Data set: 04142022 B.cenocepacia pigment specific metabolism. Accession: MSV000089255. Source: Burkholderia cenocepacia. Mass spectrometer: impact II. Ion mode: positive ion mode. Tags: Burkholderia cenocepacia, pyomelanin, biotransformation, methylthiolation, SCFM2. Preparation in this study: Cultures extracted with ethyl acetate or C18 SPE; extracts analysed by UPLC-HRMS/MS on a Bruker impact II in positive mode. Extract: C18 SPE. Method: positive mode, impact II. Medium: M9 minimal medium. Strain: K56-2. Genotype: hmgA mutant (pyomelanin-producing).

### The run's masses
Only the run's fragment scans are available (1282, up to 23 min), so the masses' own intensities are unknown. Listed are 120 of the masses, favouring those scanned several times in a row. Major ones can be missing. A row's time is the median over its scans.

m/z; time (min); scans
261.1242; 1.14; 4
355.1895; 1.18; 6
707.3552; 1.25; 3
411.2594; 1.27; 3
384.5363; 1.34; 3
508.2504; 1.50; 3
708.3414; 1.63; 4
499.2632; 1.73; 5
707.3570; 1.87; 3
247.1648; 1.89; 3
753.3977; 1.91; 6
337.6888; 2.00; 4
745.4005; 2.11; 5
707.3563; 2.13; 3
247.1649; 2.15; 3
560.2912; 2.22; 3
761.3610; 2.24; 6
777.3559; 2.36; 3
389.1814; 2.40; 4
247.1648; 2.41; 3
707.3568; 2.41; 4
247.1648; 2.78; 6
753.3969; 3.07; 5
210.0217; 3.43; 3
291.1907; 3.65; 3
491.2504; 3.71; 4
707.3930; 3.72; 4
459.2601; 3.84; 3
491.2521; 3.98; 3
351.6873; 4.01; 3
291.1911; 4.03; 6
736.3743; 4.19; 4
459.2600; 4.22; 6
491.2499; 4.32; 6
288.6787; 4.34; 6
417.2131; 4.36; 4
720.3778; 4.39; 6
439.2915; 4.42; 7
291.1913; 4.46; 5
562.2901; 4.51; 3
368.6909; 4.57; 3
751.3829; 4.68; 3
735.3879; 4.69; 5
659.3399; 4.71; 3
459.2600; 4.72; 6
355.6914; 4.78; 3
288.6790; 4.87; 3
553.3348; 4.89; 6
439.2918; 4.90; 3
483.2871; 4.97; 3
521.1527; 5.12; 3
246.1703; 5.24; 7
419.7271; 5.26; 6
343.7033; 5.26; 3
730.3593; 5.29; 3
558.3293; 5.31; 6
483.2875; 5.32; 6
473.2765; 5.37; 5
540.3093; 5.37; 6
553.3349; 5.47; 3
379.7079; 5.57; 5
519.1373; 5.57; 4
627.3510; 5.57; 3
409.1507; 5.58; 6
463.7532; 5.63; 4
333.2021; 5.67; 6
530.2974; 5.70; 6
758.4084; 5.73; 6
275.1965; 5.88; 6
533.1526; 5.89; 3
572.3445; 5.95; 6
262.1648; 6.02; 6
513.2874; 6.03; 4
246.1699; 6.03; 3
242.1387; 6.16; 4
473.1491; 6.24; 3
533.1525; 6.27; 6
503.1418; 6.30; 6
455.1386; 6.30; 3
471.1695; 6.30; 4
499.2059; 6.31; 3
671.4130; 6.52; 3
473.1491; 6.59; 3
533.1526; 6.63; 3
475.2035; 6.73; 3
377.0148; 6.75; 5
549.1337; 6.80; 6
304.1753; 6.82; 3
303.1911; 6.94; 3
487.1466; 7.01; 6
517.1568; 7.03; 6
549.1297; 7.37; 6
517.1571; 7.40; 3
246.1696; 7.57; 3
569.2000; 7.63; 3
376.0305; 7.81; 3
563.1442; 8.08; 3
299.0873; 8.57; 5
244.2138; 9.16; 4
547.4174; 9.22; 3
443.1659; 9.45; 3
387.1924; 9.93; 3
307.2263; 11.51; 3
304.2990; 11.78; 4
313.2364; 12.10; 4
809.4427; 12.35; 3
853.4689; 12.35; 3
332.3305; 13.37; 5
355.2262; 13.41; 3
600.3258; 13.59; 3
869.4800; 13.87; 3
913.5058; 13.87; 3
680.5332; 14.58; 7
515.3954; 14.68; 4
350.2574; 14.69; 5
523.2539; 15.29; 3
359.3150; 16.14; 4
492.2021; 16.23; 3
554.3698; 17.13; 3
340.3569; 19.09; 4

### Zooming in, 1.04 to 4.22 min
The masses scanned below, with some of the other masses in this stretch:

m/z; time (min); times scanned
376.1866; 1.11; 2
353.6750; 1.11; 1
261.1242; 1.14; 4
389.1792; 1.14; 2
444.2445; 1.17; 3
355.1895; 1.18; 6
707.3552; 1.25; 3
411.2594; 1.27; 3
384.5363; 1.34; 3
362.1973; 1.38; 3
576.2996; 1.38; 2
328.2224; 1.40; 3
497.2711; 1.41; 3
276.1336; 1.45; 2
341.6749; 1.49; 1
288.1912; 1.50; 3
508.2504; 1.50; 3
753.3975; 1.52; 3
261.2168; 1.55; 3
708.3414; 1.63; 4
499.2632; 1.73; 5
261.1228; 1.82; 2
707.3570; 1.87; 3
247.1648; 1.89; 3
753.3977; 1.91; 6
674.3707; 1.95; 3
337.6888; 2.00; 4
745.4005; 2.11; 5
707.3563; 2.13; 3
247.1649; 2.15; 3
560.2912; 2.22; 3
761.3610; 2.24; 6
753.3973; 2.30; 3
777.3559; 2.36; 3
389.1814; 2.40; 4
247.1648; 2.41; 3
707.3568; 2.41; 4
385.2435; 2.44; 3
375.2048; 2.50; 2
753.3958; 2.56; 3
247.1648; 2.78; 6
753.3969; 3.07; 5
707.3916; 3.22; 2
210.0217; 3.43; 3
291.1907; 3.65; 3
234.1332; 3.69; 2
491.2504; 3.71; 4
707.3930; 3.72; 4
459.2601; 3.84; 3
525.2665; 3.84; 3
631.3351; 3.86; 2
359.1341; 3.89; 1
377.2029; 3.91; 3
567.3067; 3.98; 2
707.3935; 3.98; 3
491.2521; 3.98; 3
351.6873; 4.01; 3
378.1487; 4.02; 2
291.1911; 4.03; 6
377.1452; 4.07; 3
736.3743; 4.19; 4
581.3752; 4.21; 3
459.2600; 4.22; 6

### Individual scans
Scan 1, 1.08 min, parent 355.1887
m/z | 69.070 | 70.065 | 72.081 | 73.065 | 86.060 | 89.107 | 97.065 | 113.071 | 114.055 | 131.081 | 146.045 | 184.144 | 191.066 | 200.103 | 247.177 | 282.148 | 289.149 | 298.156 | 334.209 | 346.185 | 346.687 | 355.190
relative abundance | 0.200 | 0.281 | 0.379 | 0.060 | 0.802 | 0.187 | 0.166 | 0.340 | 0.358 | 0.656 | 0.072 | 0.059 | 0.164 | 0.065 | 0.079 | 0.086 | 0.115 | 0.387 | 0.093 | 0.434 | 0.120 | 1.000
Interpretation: Fragments with one fitting formula: 146.045 C5H8NO4+, 131.081 C5H11N2O2+, 114.055 C5H8NO2+, 113.071 C5H9N2O+, 97.065 C6H9O+, 89.107 C4H13N2+, 86.060 C4H8NO+, 73.065 C4H9O+, 72.081 C4H10N+, 70.065 C4H8N+, 69.070 C5H9+. Possible markers: 70.065 (proline immonium).

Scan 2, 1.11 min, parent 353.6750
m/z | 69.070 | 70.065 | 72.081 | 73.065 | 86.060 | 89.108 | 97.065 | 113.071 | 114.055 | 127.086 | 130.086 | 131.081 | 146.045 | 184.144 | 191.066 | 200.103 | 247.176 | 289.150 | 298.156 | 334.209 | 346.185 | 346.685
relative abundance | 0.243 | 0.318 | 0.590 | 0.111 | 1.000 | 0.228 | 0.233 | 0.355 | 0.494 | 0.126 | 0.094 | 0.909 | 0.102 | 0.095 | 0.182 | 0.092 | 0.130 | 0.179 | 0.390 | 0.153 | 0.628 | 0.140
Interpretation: Fragments with one fitting formula: 146.045 C5H8NO4+, 131.081 C5H11N2O2+, 127.086 C6H11N2O+, 114.055 C5H8NO2+, 113.071 C5H9N2O+, 97.065 C6H9O+, 89.108 C4H13N2+, 86.060 C4H8NO+, 73.065 C4H9O+, 72.081 C4H10N+, 70.065 C4H8N+, 69.070 C5H9+. Possible markers: 70.065 (proline immonium).

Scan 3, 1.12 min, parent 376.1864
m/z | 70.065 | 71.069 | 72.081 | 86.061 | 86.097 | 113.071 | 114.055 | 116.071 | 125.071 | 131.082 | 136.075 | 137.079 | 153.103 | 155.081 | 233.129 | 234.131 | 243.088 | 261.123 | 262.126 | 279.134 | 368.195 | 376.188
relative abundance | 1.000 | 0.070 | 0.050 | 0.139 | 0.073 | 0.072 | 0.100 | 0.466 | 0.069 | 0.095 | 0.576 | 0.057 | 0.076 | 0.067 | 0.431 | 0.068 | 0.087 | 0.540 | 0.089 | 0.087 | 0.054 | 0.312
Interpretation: Likely formula C19H25N3O5 ([M+H]+, ion C19H26N3O5+).
Fragment ions: m/z 70.065 C4H8N+; m/z 72.081 C4H10N+; m/z 86.061 C4H8NO+; m/z 86.097 C5H12N+; m/z 113.071 C5H9N2O+; m/z 114.055 C5H8NO2+; m/z 116.071 C5H10NO2+; m/z 125.071 C6H9N2O+; m/z 131.082 C5H11N2O2+; m/z 136.075 C8H10NO+; m/z 153.103 C8H13N2O+; m/z 155.081 C7H11N2O2+; m/z 233.129 C13H17N2O2+; m/z 261.123 C14H17N2O3+; m/z 279.134 C14H19N2O4+ (loss of C5H7NO); m/z 376.188 precursor
Structure candidates for C19H25N3O5 [M+H]+, most likely first: Pro-Tyr-Pro, O=C(NC(Cc1ccc(O)cc1)C(=O)N1CCCC1C(=O)O)C1CCCN1 46%; Tyr-Pro-Pro, NC(Cc1ccc(O)cc1)C(=O)N1CCCC1C(=O)N1CCCC1C(=O)O 6%; none of these 48%

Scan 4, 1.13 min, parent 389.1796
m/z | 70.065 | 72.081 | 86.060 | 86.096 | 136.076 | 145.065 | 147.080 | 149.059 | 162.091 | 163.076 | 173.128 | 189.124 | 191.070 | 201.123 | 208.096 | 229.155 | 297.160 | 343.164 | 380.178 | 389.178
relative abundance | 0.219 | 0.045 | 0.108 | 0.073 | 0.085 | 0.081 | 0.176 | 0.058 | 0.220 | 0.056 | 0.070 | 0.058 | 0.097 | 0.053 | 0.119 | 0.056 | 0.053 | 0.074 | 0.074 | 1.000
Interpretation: Fragments with one fitting formula: 136.076 C8H10NO+, 86.096 C5H12N+, 86.060 C4H8NO+, 72.081 C4H10N+, 70.065 C4H8N+. Possible markers: 136.076 (tyrosine immonium), 86.096 (leucine or isoleucine immonium), 70.065 (proline immonium).

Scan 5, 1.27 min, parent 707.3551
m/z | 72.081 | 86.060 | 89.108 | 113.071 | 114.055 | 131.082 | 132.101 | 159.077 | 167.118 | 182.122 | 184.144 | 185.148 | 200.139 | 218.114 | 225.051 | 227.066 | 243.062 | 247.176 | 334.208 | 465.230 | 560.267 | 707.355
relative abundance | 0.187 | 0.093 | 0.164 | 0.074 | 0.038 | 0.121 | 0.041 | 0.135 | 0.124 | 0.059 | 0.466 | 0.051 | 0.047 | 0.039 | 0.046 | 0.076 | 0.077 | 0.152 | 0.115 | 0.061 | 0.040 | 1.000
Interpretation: Likely formula C28H50N8O13 ([M+H]+, ion C28H51N8O13+).
Fragment ions: m/z 72.081 C4H10N+; m/z 86.060 C4H8NO+; m/z 89.108 C4H13N2+; m/z 113.071 C5H9N2O+; m/z 114.055 C5H8NO2+; m/z 131.082 C5H11N2O2+; m/z 132.101 C6H14NO2+; m/z 159.077 C6H11N2O3+; m/z 167.118 C9H15N2O+; m/z 184.144 C9H18N3O+; m/z 200.139 C9H18N3O2+; m/z 218.114 C9H12N7+; m/z 227.066 C9H11N2O5+; m/z 247.176 C10H23N4O3+; m/z 334.208 C13H28N5O5+; m/z 560.267 C22H38N7O10+; m/z 707.355 precursor

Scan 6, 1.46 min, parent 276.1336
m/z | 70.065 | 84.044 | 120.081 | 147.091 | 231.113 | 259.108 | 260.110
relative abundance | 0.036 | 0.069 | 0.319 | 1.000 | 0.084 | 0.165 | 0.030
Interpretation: Composition C14H18N3O3+; not identified further. Class: Carboxylic acids and derivatives.
Fragment ions: m/z 84.044 C4H6NO+; m/z 120.081 C8H10N+; m/z 147.091 C9H11N2+; m/z 231.113 C13H15N2O2+ (loss of CH3NO); m/z 259.108 C14H15N2O3+ (loss of NH3)

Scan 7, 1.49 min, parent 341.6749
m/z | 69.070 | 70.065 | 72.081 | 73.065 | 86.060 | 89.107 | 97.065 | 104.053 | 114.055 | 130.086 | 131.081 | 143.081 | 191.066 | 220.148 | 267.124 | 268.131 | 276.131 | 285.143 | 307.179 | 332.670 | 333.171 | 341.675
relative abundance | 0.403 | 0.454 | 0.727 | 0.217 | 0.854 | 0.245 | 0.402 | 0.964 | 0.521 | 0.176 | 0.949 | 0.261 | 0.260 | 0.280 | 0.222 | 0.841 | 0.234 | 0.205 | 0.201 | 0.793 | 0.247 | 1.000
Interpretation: Fragments with one fitting formula: 131.081 C5H11N2O2+, 130.086 C6H12NO2+, 114.055 C5H8NO2+, 97.065 C6H9O+, 89.107 C4H13N2+, 86.060 C4H8NO+, 73.065 C4H9O+, 72.081 C4H10N+, 70.065 C4H8N+, 69.070 C5H9+. Possible markers: 70.065 (proline immonium).

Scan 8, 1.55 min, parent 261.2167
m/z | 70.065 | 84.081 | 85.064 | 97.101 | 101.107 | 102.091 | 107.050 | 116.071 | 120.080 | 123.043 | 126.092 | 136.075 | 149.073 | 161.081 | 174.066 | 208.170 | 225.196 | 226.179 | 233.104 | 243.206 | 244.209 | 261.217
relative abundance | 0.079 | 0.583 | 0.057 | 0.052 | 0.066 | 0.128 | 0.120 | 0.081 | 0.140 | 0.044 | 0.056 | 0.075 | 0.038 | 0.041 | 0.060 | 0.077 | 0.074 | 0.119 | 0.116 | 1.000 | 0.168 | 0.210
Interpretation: Likely formula C13H28N2O3 ([M+H]+, ion C13H29N2O3+).
Fragment ions: m/z 70.065 C4H8N+; m/z 84.081 C5H10N+; m/z 85.064 C5H9O+; m/z 97.101 C7H13+; m/z 101.107 C5H13N2+; m/z 102.091 C5H12NO+; m/z 107.050 C7H7O+; m/z 116.071 C5H10NO2+; m/z 120.080 C8H10N+; m/z 123.043 C7H7O2+; m/z 126.092 C7H12NO+; m/z 136.075 C8H10NO+; m/z 208.170 C13H22NO+ (loss of 2 H2O + NH3); m/z 225.196 C13H25N2O+ (loss of 2 H2O); m/z 226.179 C13H24NO2+ (loss of H2O + NH3); m/z 243.206 C13H27N2O2+ (loss of H2O); m/z 261.217 precursor

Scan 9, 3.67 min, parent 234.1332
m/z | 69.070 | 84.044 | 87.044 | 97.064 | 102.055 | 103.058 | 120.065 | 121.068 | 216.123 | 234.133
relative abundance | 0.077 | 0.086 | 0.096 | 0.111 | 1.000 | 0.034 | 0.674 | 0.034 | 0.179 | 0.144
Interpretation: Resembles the [M+H]+ spectrum of Thr-C7:0 (CCCCCCC(=O)NC(C(=O)O)C(C)O, m/z 232.1543); the precursor differs by +O -CH2. That gives C10H19NO5 ([M+H]+). The formula is firmer than the structure.
Fragment ions: m/z 84.044 C4H6NO+; m/z 97.064 C6H9O+; m/z 102.055 C4H8NO2+; m/z 120.065 C4H10NO3+; m/z 216.123 C10H18NO4+ (loss of H2O); m/z 234.133 precursor

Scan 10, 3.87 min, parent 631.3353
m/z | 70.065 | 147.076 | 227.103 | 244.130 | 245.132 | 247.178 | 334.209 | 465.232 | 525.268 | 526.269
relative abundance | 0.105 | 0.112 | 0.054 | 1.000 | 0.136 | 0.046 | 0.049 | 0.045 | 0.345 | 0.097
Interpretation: Fragments with one fitting formula: 147.076 C5H11N2O3+, 70.065 C4H8N+.

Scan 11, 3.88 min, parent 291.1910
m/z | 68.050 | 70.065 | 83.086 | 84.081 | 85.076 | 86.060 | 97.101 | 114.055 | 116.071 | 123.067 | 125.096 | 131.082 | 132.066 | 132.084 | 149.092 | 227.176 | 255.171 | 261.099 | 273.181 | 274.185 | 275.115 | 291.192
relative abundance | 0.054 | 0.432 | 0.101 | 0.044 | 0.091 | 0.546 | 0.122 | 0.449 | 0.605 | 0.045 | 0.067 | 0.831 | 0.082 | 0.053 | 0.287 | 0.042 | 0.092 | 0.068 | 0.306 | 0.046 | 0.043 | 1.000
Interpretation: Likely formula C13H26N2O5 ([M+H]+, ion C13H27N2O5+). Class: Carboxylic acids and derivatives.
Fragment ions: m/z 68.050 C4H6N+; m/z 70.065 C4H8N+; m/z 83.086 C6H11+; m/z 84.081 C5H10N+; m/z 85.076 C4H9N2+; m/z 86.060 C4H8NO+; m/z 97.101 C7H13+; m/z 114.055 C5H8NO2+; m/z 116.071 C5H10NO2+; m/z 125.096 C8H13O+; m/z 131.082 C5H11N2O2+; m/z 132.066 C5H10NO3+; m/z 149.092 C5H13N2O3+; m/z 227.176 C12H23N2O2+ (loss of CH2O2 + H2O); m/z 255.171 C13H23N2O3+ (loss of 2 H2O); m/z 273.181 C13H25N2O4+ (loss of H2O); m/z 291.192 precursor
Structure candidates for C13H26N2O5 [M+H]+, most likely first: CCCCCC(O)CC(=O)N(O)CCCC(N)C(=O)O (in silico) 16%; none of these 84%

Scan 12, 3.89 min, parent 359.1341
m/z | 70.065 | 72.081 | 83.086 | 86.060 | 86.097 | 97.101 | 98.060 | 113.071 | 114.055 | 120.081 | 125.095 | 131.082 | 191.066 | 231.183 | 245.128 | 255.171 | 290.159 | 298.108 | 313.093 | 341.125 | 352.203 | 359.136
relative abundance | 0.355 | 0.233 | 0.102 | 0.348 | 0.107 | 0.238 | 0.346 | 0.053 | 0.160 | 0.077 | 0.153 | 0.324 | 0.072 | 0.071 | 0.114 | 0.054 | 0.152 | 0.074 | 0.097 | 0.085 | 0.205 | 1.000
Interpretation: Likely formula C17H18N4O5 ([M+H]+, ion C17H19N4O5+).
Fragment ions: m/z 70.065 C4H8N+; m/z 72.081 C4H10N+; m/z 83.086 C6H11+; m/z 86.060 C4H8NO+; m/z 86.097 C5H12N+; m/z 97.101 C7H13+; m/z 98.060 C5H8NO+; m/z 113.071 C5H9N2O+; m/z 114.055 C5H8NO2+; m/z 120.081 C8H10N+; m/z 125.095 C8H13O+; m/z 131.082 C5H11N2O2+; m/z 191.066 C6H11N2O5+; m/z 245.128 C14H17N2O2+; m/z 313.093 C15H13N4O4+ (loss of C2H6O); m/z 341.125 C17H17N4O4+ (loss of H2O); m/z 359.136 precursor
Structure candidates for C17H18N4O5 [M+H]+, most likely first: Cc1cc(N(CN2CCCC2=O)C(=O)Cc2ccc([N+](=O)[O-])cc2)no1 13%; Cc1cc(N(CN2CCCC2=O)C(=O)c2cccc([N+](=O)[O-])c2C)no1 7%; Cc1cc(N(CN2CCCC2=O)C(=O)c2ccc(C)c([N+](=O)[O-])c2)no1 3%; none of these 77%

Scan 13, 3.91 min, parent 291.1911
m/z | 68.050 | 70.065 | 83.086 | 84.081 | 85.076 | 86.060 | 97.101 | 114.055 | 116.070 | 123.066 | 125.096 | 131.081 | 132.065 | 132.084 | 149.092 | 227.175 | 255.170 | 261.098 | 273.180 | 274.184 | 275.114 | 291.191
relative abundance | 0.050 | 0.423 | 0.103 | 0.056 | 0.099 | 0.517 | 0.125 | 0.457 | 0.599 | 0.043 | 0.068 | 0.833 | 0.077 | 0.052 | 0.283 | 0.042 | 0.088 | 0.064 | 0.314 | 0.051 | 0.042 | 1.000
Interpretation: Composition C13H27N2O5+; not identified further. Class: Carboxylic acids and derivatives.
Fragment ions: m/z 68.050 C4H6N+; m/z 70.065 C4H8N+; m/z 83.086 C6H11+; m/z 84.081 C5H10N+; m/z 85.076 C4H9N2+; m/z 86.060 C4H8NO+; m/z 97.101 C7H13+; m/z 114.055 C5H8NO2+; m/z 116.070 C5H10NO2+; m/z 125.096 C8H13O+; m/z 131.081 C5H11N2O2+; m/z 132.065 C5H10NO3+; m/z 149.092 C5H13N2O3+; m/z 227.175 C12H23N2O2+ (loss of CH2O2 + H2O); m/z 255.170 C13H23N2O3+ (loss of 2 H2O); m/z 273.180 C13H25N2O4+ (loss of H2O); m/z 291.191 precursor

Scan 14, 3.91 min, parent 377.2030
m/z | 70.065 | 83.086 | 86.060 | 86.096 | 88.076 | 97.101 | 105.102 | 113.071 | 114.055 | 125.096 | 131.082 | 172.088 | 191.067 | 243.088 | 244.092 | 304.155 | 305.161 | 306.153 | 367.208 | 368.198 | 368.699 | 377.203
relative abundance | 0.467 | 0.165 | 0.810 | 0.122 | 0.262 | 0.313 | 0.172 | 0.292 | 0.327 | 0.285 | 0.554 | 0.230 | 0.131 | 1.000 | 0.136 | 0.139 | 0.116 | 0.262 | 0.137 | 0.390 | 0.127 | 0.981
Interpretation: Tentative composition C15H29N4O7+. This spectrum alone may not be enough to confirm it.
Fragment ions: m/z 70.065 C4H8N+; m/z 83.086 C6H11+; m/z 86.060 C4H8NO+; m/z 86.096 C5H12N+; m/z 88.076 C4H10NO+; m/z 97.101 C7H13+; m/z 105.102 C4H13N2O+; m/z 113.071 C5H9N2O+; m/z 114.055 C5H8NO2+; m/z 125.096 C8H13O+; m/z 131.082 C5H11N2O2+; m/z 172.088 C10H10N3+; m/z 243.088 C14H13NO3+•; m/z 305.161 C15H21N4O3+; m/z 377.203 precursor

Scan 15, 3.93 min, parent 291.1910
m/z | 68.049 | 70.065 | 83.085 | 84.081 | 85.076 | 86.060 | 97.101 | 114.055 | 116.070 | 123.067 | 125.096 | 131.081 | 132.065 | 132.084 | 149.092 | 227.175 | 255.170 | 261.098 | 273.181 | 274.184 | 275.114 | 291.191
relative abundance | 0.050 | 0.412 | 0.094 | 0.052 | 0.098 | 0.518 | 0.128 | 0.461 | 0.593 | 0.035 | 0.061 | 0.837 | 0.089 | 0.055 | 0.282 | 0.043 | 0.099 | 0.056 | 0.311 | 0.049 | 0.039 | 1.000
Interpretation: Composition C13H27N2O5+; not identified further. Class: Carboxylic acids and derivatives.
Fragment ions: m/z 68.049 C4H6N+; m/z 70.065 C4H8N+; m/z 83.085 C6H11+; m/z 84.081 C5H10N+; m/z 85.076 C4H9N2+; m/z 86.060 C4H8NO+; m/z 97.101 C7H13+; m/z 114.055 C5H8NO2+; m/z 116.070 C5H10NO2+; m/z 125.096 C8H13O+; m/z 131.081 C5H11N2O2+; m/z 132.065 C5H10NO3+; m/z 149.092 C5H13N2O3+; m/z 227.175 C12H23N2O2+ (loss of CH2O2 + H2O); m/z 255.170 C13H23N2O3+ (loss of 2 H2O); m/z 273.181 C13H25N2O4+ (loss of H2O); m/z 291.191 precursor

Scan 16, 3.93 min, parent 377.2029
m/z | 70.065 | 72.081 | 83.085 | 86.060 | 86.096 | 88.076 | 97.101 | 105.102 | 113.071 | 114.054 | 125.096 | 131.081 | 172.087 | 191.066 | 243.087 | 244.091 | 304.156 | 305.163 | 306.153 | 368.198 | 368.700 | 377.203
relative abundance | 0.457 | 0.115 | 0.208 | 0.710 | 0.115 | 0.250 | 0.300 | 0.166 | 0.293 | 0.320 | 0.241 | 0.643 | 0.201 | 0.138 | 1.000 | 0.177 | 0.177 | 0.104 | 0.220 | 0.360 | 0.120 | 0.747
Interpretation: Fragments with one fitting formula: 131.081 C5H11N2O2+, 125.096 C8H13O+, 114.054 C5H8NO2+, 113.071 C5H9N2O+, 105.102 C4H13N2O+, 97.101 C7H13+, 88.076 C4H10NO+, 86.096 C5H12N+, 86.060 C4H8NO+, 83.085 C6H11+, 72.081 C4H10N+, 70.065 C4H8N+. Possible markers: 70.065 (proline immonium).

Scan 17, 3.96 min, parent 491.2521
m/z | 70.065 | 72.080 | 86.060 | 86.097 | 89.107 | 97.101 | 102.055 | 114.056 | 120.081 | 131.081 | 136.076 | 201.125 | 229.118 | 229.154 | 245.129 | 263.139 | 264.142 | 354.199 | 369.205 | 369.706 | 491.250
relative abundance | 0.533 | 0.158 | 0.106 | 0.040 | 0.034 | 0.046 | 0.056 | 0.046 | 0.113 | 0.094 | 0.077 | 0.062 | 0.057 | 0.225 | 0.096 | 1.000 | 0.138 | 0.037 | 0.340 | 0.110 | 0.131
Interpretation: Likely formula C24H34N4O7 ([M+H]+, ion C24H35N4O7+).
Fragment ions: m/z 70.065 C4H8N+; m/z 72.080 C4H10N+; m/z 86.060 C4H8NO+; m/z 86.097 C5H12N+; m/z 97.101 C7H13+; m/z 102.055 C4H8NO2+; m/z 114.056 C5H8NO2+; m/z 120.081 C8H10N+; m/z 131.081 C5H11N2O2+; m/z 136.076 C8H10NO+; m/z 229.118 C10H17N2O4+; m/z 229.154 C11H21N2O3+; m/z 245.129 C14H17N2O2+; m/z 263.139 C14H19N2O3+; m/z 491.250 precursor
Structure candidates for C24H34N4O7 [M+H]+, most likely first: CC(C)C(NC(=O)C(N)CCC(=O)O)C(=O)N1CCCC1C(=O)NC(Cc1ccccc1)C(=O)O (in silico) 10%; CCC(C)C(NC(=O)C(N)CC(=O)O)C(=O)N1CCCC1C(=O)NC(Cc1ccccc1)C(=O)O 5%; CC(C)C(N)C(=O)NC(CCC(=O)O)C(=O)N1CCCC1C(=O)NC(Cc1ccccc1)C(=O)O (in silico) 4%; none of these 81%

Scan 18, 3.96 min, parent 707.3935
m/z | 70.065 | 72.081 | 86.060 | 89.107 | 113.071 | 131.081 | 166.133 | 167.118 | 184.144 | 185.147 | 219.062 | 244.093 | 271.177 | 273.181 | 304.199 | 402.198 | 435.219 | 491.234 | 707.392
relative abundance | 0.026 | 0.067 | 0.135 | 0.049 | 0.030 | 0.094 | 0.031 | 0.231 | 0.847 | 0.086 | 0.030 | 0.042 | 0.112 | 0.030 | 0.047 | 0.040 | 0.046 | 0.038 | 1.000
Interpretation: Fragments with one fitting formula: 167.118 C9H15N2O+, 131.081 C5H11N2O2+, 89.107 C4H13N2+, 86.060 C4H8NO+, 72.081 C4H10N+.

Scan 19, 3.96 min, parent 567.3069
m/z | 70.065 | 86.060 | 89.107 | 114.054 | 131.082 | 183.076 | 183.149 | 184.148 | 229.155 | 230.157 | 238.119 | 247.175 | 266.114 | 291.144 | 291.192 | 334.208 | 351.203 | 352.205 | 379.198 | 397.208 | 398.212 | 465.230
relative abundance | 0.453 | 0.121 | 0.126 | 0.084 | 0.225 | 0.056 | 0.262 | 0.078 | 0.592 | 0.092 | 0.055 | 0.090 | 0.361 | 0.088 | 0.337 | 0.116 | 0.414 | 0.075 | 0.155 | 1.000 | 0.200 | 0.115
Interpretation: Fragments with one fitting formula: 131.082 C5H11N2O2+, 114.054 C5H8NO2+, 89.107 C4H13N2+, 86.060 C4H8NO+, 70.065 C4H8N+. Possible markers: 70.065 (proline immonium).

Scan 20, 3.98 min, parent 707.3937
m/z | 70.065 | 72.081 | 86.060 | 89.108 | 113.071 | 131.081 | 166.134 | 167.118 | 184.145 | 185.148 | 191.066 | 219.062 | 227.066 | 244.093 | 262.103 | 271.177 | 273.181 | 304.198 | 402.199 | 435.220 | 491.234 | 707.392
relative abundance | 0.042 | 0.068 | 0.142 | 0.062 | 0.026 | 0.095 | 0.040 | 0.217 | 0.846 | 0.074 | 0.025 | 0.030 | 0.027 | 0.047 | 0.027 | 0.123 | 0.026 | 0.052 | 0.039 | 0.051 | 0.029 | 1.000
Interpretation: Fragments with one fitting formula: 167.118 C9H15N2O+, 131.081 C5H11N2O2+, 89.108 C4H13N2+, 86.060 C4H8NO+, 72.081 C4H10N+.

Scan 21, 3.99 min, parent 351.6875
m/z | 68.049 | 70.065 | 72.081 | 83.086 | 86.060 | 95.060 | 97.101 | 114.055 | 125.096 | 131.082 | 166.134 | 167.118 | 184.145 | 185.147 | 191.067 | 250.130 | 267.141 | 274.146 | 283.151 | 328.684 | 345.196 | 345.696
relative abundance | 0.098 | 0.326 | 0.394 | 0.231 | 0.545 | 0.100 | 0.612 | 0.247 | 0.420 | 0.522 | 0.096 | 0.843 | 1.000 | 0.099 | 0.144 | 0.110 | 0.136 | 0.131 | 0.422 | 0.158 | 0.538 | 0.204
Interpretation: Fragments with one fitting formula: 131.082 C5H11N2O2+, 125.096 C8H13O+, 114.055 C5H8NO2+, 97.101 C7H13+, 95.060 C5H7N2+, 86.060 C4H8NO+, 83.086 C6H11+, 72.081 C4H10N+, 70.065 C4H8N+, 68.049 C4H6N+. Possible markers: 70.065 (proline immonium).

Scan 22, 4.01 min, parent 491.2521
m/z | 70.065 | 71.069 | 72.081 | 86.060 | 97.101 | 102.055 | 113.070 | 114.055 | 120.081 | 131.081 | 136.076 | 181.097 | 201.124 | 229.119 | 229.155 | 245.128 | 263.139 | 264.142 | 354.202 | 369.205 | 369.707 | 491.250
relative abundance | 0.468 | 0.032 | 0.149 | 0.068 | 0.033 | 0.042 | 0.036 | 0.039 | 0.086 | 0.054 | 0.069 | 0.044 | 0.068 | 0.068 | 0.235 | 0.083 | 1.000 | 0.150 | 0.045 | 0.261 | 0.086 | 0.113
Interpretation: Likely formula C24H34N4O7 ([M+H]+, ion C24H35N4O7+).
Fragment ions: m/z 70.065 C4H8N+; m/z 72.081 C4H10N+; m/z 86.060 C4H8NO+; m/z 102.055 C4H8NO2+; m/z 120.081 C8H10N+; m/z 131.081 C5H11N2O2+; m/z 136.076 C8H10NO+; m/z 181.097 C9H13N2O2+; m/z 201.124 C9H17N2O3+; m/z 229.155 C11H21N2O3+; m/z 245.128 C14H17N2O2+; m/z 263.139 C14H19N2O3+; m/z 354.202 C17H28N3O5+; m/z 491.250 precursor
Structure candidates for C24H34N4O7 [M+H]+, most likely first: CC(C)C(NC(=O)C(N)CCC(=O)O)C(=O)N1CCCC1C(=O)NC(Cc1ccccc1)C(=O)O (in silico) 10%; CCC(C)C(NC(=O)C(N)CC(=O)O)C(=O)N1CCCC1C(=O)NC(Cc1ccccc1)C(=O)O 5%; CC(C)C(N)C(=O)NC(CCC(=O)O)C(=O)N1CCCC1C(=O)NC(Cc1ccccc1)C(=O)O (in silico) 4%; none of these 81%

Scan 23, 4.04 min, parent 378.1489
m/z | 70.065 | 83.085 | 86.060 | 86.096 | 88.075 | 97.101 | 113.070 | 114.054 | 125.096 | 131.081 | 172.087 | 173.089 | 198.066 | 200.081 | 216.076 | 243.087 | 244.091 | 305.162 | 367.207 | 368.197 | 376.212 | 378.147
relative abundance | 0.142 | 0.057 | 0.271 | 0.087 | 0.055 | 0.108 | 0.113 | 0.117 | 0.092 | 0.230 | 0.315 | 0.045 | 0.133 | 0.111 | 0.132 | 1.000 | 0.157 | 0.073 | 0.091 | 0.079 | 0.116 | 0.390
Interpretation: Tentatively Riboflavin, Cc1cc2nc3c(=O)[nH]c(=O)nc-3n(CC(O)C(O)C(O)CO)c2cc1C (C17H20N4O6, [M+H]+). Class: Pteridines and derivatives. The selected precursor is its M+1 isotope peak.

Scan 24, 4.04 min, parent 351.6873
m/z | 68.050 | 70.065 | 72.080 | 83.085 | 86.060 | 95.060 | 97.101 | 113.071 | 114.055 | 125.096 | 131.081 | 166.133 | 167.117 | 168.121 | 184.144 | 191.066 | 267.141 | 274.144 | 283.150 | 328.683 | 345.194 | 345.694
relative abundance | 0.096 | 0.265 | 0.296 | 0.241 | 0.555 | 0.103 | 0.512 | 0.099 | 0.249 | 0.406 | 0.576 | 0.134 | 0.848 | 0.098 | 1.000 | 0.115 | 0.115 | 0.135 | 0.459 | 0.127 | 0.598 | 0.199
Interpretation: Fragments with one fitting formula: 131.081 C5H11N2O2+, 125.096 C8H13O+, 114.055 C5H8NO2+, 113.071 C5H9N2O+, 97.101 C7H13+, 95.060 C5H7N2+, 86.060 C4H8NO+, 83.085 C6H11+, 72.080 C4H10N+, 70.065 C4H8N+, 68.050 C4H6N+. Possible markers: 70.065 (proline immonium).

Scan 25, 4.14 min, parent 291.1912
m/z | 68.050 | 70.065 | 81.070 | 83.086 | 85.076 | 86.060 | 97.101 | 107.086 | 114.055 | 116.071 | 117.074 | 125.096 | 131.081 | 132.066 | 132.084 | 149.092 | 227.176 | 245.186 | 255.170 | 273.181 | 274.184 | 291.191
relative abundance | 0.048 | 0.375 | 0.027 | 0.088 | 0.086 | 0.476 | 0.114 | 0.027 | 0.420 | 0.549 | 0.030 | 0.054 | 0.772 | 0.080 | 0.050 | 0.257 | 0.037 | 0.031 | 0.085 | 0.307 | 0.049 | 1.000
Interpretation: Composition C13H27N2O5+; not identified further. Class: Carboxylic acids and derivatives.
Fragment ions: m/z 68.050 C4H6N+; m/z 70.065 C4H8N+; m/z 83.086 C6H11+; m/z 85.076 C4H9N2+; m/z 86.060 C4H8NO+; m/z 97.101 C7H13+; m/z 114.055 C5H8NO2+; m/z 116.071 C5H10NO2+; m/z 125.096 C8H13O+; m/z 131.081 C5H11N2O2+; m/z 132.066 C5H10NO3+; m/z 149.092 C5H13N2O3+; m/z 227.176 C12H23N2O2+ (loss of CH2O2 + H2O); m/z 255.170 C13H23N2O3+ (loss of 2 H2O); m/z 273.181 C13H25N2O4+ (loss of H2O); m/z 291.191 precursor

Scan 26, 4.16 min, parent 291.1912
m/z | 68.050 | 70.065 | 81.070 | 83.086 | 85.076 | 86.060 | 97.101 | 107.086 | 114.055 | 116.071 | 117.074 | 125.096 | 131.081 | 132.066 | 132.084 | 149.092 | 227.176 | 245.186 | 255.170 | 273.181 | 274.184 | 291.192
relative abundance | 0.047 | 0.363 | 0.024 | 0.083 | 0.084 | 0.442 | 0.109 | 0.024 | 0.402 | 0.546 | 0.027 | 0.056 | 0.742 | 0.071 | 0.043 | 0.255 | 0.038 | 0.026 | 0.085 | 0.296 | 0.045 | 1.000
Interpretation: Composition C13H27N2O5+; not identified further. Class: Carboxylic acids and derivatives.
Fragment ions: m/z 68.050 C4H6N+; m/z 70.065 C4H8N+; m/z 83.086 C6H11+; m/z 85.076 C4H9N2+; m/z 86.060 C4H8NO+; m/z 97.101 C7H13+; m/z 114.055 C5H8NO2+; m/z 116.071 C5H10NO2+; m/z 125.096 C8H13O+; m/z 131.081 C5H11N2O2+; m/z 132.066 C5H10NO3+; m/z 149.092 C5H13N2O3+; m/z 227.176 C12H23N2O2+ (loss of CH2O2 + H2O); m/z 255.170 C13H23N2O3+ (loss of 2 H2O); m/z 273.181 C13H25N2O4+ (loss of H2O); m/z 291.192 precursor

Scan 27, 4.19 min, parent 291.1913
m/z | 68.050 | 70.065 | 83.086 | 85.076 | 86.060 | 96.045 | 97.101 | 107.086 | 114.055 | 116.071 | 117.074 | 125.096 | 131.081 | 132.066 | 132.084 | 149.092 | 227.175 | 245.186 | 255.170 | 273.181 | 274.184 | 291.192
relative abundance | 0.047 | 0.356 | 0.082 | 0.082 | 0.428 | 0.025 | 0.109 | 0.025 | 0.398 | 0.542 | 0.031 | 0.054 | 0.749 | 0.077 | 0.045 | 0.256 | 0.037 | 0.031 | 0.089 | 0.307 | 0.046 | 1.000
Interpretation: Composition C13H27N2O5+; not identified further. Class: Carboxylic acids and derivatives.
Fragment ions: m/z 68.050 C4H6N+; m/z 70.065 C4H8N+; m/z 83.086 C6H11+; m/z 85.076 C4H9N2+; m/z 86.060 C4H8NO+; m/z 97.101 C7H13+; m/z 114.055 C5H8NO2+; m/z 116.071 C5H10NO2+; m/z 125.096 C8H13O+; m/z 131.081 C5H11N2O2+; m/z 132.066 C5H10NO3+; m/z 149.092 C5H13N2O3+; m/z 227.175 C12H23N2O2+ (loss of CH2O2 + H2O); m/z 245.186 C12H25N2O3+ (loss of CH2O2); m/z 255.170 C13H23N2O3+ (loss of 2 H2O); m/z 273.181 C13H25N2O4+ (loss of H2O); m/z 291.192 precursor

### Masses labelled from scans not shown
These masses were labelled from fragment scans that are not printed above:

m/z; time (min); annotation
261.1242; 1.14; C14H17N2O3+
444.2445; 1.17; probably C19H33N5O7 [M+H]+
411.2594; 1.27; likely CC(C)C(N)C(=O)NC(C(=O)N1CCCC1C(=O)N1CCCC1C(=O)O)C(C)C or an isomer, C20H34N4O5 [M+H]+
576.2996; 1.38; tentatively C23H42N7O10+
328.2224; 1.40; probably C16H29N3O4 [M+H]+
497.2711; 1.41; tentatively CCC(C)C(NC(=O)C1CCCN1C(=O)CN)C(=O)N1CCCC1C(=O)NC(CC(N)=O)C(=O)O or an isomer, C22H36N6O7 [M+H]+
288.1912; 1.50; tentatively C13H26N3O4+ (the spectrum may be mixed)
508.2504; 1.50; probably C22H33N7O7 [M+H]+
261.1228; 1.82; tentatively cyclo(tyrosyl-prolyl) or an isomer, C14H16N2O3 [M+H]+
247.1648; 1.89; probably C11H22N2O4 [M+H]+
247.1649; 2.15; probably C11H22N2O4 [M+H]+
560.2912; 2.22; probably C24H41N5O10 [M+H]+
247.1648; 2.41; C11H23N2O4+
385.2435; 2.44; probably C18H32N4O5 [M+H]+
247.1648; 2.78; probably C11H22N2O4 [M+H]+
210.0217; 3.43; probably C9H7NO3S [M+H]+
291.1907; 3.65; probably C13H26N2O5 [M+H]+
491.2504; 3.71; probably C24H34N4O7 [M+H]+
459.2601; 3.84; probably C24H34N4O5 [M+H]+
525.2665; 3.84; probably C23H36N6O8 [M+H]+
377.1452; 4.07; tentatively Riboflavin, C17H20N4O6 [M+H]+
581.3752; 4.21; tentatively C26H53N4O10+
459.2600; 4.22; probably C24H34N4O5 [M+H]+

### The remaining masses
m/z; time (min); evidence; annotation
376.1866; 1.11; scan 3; probably C19H25N3O5 [M+H]+
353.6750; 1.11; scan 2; unknown
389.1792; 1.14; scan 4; unknown
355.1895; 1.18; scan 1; unknown
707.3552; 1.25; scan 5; probably C28H50N8O13 [M+H]+
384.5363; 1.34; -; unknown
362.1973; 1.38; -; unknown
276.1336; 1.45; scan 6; C14H18N3O3+
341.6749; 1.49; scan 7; unknown
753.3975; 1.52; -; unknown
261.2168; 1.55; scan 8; probably C13H28N2O3 [M+H]+
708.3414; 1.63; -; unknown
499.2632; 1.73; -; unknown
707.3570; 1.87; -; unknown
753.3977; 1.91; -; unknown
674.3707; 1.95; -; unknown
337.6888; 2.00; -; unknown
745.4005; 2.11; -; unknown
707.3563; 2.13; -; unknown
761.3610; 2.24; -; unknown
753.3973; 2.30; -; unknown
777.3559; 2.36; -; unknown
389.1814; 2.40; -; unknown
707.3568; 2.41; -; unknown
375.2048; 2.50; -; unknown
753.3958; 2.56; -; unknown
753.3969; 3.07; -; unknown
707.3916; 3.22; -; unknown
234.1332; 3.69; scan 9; probably C10H19NO5 [M+H]+
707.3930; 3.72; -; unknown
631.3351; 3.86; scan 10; unknown
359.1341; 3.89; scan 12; probably C17H18N4O5 [M+H]+
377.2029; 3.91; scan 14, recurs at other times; tentatively C15H29N4O7+ (perhaps background, or a peak's tail)
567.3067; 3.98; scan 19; unknown
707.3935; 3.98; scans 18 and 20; unknown
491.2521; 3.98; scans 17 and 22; probably C24H34N4O7 [M+H]+
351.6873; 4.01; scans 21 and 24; unknown
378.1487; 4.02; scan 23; perhaps an isotope peak of C17H21N4O6+
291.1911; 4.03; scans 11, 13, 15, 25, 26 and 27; probably C13H26N2O5 [M+H]+
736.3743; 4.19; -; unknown